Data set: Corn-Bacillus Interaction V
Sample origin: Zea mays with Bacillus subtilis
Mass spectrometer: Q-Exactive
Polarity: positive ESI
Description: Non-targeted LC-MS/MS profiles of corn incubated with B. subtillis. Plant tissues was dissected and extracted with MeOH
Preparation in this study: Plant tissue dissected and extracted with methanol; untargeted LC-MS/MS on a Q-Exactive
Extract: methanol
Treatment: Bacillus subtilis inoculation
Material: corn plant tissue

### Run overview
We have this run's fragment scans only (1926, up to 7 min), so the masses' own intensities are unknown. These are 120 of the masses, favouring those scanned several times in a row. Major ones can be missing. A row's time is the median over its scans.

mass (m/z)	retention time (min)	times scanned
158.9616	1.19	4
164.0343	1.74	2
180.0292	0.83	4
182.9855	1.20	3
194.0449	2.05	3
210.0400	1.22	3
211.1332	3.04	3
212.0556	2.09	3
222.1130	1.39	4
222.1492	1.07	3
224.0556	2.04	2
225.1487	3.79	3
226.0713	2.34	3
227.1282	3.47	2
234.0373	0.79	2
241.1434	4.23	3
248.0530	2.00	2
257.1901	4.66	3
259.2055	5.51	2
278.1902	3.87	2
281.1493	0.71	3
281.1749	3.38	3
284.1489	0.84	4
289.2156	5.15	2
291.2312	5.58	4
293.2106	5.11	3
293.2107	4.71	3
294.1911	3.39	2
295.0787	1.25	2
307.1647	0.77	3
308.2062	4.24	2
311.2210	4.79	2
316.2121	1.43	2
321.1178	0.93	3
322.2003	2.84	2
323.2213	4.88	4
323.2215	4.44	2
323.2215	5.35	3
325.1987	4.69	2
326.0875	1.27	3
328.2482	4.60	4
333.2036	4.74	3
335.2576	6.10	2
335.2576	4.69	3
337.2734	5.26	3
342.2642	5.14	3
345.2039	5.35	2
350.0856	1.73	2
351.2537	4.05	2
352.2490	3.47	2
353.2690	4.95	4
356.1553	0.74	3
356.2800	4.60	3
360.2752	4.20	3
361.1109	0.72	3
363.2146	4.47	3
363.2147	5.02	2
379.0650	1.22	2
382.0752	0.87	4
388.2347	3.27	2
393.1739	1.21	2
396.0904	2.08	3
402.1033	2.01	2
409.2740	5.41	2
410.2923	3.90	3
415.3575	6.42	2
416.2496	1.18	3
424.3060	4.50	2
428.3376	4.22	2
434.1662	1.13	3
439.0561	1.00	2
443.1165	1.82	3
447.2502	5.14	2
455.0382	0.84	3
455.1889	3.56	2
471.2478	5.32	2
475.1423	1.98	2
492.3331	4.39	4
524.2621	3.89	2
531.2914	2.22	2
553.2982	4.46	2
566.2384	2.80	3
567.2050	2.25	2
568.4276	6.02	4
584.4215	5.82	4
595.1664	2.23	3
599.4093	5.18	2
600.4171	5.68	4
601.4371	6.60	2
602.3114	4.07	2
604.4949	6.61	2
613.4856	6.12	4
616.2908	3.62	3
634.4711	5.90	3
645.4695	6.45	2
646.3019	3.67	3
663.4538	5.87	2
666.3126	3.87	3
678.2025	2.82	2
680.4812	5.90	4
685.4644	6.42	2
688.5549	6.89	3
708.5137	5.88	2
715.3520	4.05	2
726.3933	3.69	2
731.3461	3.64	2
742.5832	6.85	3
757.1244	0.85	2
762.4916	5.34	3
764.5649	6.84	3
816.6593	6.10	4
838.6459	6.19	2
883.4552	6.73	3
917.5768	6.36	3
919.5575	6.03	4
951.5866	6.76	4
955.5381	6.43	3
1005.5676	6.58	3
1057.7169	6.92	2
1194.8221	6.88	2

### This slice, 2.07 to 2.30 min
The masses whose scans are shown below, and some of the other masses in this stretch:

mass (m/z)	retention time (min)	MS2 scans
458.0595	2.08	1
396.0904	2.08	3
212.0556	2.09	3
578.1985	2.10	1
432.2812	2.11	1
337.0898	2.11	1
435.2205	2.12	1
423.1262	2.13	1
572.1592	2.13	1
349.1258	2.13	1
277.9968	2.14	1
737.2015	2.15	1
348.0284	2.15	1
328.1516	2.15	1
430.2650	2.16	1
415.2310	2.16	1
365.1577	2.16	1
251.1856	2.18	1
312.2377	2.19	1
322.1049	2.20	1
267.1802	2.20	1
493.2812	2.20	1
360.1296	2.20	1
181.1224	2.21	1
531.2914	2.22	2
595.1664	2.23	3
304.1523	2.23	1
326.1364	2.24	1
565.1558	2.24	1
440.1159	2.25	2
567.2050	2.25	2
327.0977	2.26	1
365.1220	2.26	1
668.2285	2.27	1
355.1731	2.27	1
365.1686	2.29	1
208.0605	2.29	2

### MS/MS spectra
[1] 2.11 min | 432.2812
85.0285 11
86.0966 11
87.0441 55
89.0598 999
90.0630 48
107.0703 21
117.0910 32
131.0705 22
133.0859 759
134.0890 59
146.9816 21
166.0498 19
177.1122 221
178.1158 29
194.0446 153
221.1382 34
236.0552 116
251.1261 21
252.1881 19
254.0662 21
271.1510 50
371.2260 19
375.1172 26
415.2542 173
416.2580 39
Likely Nonaethylene glycol, OCCOCCOCCOCCOCCOCCOCCOCCOCCO (C18H38O10, [M+NH4]+). (p = 0.86). Likely class: Organooxygen compounds.
Structure candidates for C18H38O10 [M+NH4]+, most likely first:
86% Nonaethylene glycol, OCCOCCOCCOCCOCCOCCOCCOCCOCCO
14% none of these

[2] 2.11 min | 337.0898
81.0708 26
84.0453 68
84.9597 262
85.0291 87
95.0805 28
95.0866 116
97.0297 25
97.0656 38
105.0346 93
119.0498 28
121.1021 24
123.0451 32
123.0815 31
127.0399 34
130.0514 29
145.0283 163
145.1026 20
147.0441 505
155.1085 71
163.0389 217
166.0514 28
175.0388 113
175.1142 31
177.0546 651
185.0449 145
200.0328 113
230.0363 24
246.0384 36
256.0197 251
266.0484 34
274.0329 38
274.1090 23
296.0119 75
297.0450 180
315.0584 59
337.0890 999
Fragments: 177.0546 C10H9O3+, 163.0389 C9H7O3+, 147.0441 C9H7O2+, 145.0283 C9H5O2+. Ion C14H18NaO8+, likely [M+Na]+ of C14H18O8; structure open. (p = 0.78)

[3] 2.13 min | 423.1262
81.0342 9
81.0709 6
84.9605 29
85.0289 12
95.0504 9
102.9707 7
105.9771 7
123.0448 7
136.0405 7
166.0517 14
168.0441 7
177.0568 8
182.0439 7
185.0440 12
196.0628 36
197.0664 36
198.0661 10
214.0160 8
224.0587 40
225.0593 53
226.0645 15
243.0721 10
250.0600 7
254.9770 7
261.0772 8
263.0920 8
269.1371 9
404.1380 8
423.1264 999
By mass alone: 123.0448 C7H7O2+, 85.0289 C4H5O2+, 81.0709 C6H9+, 81.0342 C5H5O+.

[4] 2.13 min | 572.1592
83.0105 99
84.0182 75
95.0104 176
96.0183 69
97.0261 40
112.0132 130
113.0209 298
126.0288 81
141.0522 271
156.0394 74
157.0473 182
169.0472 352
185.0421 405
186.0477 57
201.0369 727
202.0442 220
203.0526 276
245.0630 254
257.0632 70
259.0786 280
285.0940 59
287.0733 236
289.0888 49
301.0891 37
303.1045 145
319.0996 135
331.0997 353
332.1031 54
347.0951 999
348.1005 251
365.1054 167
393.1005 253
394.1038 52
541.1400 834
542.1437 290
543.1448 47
Ion formula probably C22H31NNaO15+. (p = 0.64)

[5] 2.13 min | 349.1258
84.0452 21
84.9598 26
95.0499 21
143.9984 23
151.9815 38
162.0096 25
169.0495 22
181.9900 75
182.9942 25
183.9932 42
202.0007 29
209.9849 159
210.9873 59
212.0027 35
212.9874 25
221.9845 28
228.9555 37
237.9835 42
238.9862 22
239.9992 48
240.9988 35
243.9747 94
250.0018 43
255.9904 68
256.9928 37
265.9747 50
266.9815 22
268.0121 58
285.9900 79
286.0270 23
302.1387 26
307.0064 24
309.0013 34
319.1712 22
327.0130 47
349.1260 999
By mass alone: 95.0499 C6H7O+, 84.0452 C4H6NO+.

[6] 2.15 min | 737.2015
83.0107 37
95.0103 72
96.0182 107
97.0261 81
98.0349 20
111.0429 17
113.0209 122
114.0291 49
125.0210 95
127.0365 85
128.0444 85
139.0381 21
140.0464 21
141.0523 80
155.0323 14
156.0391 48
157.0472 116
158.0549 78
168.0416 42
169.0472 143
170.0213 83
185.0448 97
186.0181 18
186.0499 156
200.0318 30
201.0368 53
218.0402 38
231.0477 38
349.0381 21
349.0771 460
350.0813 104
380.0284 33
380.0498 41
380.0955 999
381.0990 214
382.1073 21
Ion formula probably C30H38N2NaO18+. Another ion of the same compound would help confirm this. (p = 0.66)

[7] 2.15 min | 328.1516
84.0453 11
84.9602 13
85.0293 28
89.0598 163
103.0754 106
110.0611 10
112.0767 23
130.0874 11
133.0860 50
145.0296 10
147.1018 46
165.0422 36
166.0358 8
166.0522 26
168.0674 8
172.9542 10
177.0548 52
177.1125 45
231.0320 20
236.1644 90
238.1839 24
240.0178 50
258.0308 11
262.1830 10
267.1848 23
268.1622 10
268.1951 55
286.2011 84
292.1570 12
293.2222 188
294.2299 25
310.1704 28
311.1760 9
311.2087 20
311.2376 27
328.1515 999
By mass alone: 147.1018 C7H15O3+, 89.0598 C4H9O2+, 85.0293 C4H5O2+, 84.0453 C4H6NO+. Commonly read as 89.0598 (polyethylene glycol unit), though other structures fit.

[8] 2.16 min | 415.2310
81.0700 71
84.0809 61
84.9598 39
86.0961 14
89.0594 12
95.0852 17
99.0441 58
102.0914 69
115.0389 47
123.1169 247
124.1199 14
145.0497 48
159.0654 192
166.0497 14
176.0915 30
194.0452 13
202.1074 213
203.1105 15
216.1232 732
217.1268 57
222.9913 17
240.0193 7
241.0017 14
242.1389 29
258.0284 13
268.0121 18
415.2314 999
By mass alone: 123.1169 C9H15+, 115.0389 C5H7O3+, 84.0809 C5H10N+, 81.0700 C6H9+.

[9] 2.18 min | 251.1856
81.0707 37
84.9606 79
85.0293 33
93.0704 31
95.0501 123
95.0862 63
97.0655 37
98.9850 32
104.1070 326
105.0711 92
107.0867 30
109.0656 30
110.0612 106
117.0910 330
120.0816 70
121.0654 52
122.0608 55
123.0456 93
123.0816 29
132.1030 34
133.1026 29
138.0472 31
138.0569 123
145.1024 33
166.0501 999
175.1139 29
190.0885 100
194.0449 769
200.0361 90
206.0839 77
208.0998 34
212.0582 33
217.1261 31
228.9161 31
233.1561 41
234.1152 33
Ion formula probably C11H24N4NaO+. Another ion of the same compound would help confirm this. Some main peaks are unassigned, so the spectrum may be mixed.

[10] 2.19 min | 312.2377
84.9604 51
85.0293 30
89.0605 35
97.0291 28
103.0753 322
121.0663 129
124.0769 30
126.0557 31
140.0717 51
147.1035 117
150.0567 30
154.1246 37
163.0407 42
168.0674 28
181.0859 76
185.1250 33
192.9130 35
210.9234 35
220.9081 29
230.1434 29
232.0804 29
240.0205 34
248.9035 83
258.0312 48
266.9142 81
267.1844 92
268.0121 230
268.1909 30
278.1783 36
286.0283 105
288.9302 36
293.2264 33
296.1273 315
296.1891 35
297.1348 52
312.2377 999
Ion formula probably C14H34NO6+. The call may need more than this one scan.

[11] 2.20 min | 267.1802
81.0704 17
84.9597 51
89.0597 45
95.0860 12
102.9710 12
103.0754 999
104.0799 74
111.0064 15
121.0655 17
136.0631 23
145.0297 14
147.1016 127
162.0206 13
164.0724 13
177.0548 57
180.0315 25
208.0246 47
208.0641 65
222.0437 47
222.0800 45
Peaks explained: 147.1016 C7H15O3+, 103.0754 C5H11O2+. [M+H]+ of C12H26O6; best candidate, uncertain: 2,5,8,11,14,17-Hexaoxaoctadecane, COCCOCCOCCOCCOCCOC. (p = 0.60). Likely class: Organooxygen compounds.
Structure candidates for C12H26O6 [M+H]+, most likely first:
60% 2,5,8,11,14,17-Hexaoxaoctadecane, COCCOCCOCCOCCOCCOC
40% none of these

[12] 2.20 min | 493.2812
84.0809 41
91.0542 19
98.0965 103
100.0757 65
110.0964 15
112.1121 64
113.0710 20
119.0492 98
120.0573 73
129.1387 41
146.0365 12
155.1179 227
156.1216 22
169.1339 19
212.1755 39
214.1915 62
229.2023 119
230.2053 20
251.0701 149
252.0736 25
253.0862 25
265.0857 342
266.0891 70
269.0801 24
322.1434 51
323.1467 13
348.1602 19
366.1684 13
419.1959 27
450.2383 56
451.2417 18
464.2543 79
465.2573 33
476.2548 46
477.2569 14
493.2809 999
[M+H]+ of C28H36N4O4; a weak lead is O=C1C2c3cc(ccc3OC2c2ccc(O)cc2)C2CC(O)=NCCCN1CCCCNCCCN2 or something close to it. (p = 0.52). Likely class: 2-arylbenzofuran flavonoids.
Structure candidates for C28H36N4O4 [M+H]+, most likely first:
35% O=C1C2c3cc(ccc3OC2c2ccc(O)cc2)C2CC(O)=NCCCN1CCCCNCCCN2
12% O=C1CC2NCCCNCCCCN(CCCN1)C(=O)C=Cc1ccc(O)c(c1)Oc1ccc2cc1
11% O=C1CC2NCCCNCCCCN(CCCN1)C(=O)C1c3c(cccc32)OC1c1ccc(O)cc1
6% O=C1CC2NCCCCNCCCN(CCCN1)C(=O)C1c3cc2ccc3OC1c1ccc(O)cc1
36% none of these

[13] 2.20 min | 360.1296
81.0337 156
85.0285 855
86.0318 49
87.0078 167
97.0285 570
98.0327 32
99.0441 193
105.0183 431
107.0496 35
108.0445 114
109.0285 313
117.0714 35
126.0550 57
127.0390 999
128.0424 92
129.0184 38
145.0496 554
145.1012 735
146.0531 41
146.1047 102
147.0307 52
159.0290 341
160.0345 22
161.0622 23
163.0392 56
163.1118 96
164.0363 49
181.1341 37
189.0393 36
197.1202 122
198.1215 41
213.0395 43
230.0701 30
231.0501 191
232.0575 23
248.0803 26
[M+NH4]+ of C15H18O9; probably O=C(O)CC(=O)OCC1OC(Oc2ccccc2)C(O)C(O)C1O or a near isomer. (p = 0.71)

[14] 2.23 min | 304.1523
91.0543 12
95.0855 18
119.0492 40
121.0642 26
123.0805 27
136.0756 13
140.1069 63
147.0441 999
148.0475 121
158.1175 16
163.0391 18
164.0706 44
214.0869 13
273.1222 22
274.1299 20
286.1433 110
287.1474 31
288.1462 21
Ion C17H22NO4+, likely [M+H]+ of C17H21NO4; structure open. (p = 0.86)

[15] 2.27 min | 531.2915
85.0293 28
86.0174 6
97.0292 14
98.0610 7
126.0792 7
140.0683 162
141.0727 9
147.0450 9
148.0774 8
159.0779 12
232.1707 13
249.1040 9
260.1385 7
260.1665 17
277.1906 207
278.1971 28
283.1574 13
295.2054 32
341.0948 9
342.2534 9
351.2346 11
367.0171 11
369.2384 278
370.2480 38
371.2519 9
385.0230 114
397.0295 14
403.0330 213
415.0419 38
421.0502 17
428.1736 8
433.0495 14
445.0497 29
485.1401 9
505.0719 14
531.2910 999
Losses from the precursor: C6H10O5 to 369.2384. By mass alone: 97.0292 C5H5O2+, 85.0293 C4H5O2+.

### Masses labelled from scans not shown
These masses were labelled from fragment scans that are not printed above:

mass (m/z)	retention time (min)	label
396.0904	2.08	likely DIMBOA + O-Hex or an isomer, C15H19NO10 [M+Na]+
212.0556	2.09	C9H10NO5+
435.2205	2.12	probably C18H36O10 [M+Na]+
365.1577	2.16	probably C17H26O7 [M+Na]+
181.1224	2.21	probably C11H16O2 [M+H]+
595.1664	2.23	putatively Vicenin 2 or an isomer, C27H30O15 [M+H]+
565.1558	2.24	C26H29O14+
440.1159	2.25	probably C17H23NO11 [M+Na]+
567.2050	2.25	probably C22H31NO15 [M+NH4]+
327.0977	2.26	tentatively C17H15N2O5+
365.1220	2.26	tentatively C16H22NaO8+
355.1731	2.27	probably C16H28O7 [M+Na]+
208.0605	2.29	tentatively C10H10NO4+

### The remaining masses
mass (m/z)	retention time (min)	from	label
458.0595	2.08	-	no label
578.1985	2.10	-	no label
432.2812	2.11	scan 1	likely Nonaethylene glycol, C18H38O10 [M+NH4]+, usually a lab contaminant
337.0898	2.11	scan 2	probably C14H18O8 [M+Na]+
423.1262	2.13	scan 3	no label
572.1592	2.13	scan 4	tentatively C22H31NNaO15+
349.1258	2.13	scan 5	no label
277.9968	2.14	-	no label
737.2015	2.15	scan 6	tentatively C30H38N2NaO18+
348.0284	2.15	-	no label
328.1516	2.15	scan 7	no label
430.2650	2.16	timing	probably [M+NH4]+ of the molecule that gives 435.2205 (C18H36O10)
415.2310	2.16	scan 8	no label
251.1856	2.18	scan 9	tentatively C11H24N4NaO+ (the spectrum may be mixed)
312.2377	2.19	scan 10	tentatively C14H34NO6+
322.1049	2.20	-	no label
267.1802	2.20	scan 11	tentatively 2,5,8,11,14,17-Hexaoxaoctadecane, C12H26O6 [M+H]+, usually a lab contaminant
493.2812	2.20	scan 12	tentatively O=C1C2c3cc(ccc3OC2c2ccc(O)cc2)C2CC(O)=NCCCN1CCCCNCCCN2 or an isomer, C28H36N4O4 [M+H]+
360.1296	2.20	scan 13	likely O=C(O)CC(=O)OCC1OC(Oc2ccccc2)C(O)C(O)C1O or an isomer, C15H18O9 [M+NH4]+
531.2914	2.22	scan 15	no label
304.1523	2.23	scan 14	probably C17H21NO4 [M+H]+
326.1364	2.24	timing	probably [M+Na]+ of the molecule that gives 304.1523 (C17H21NO4)
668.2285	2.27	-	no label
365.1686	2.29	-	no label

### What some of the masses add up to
- At 2.12 min, 2 masses probably come from one molecule, C18H36O10: 435.2205 [M+Na]+ and 430.2650 [M+NH4]+.
- At 2.23 min, 2 masses probably come from one molecule, C17H21NO4: 304.1523 [M+H]+ and 326.1364 [M+Na]+.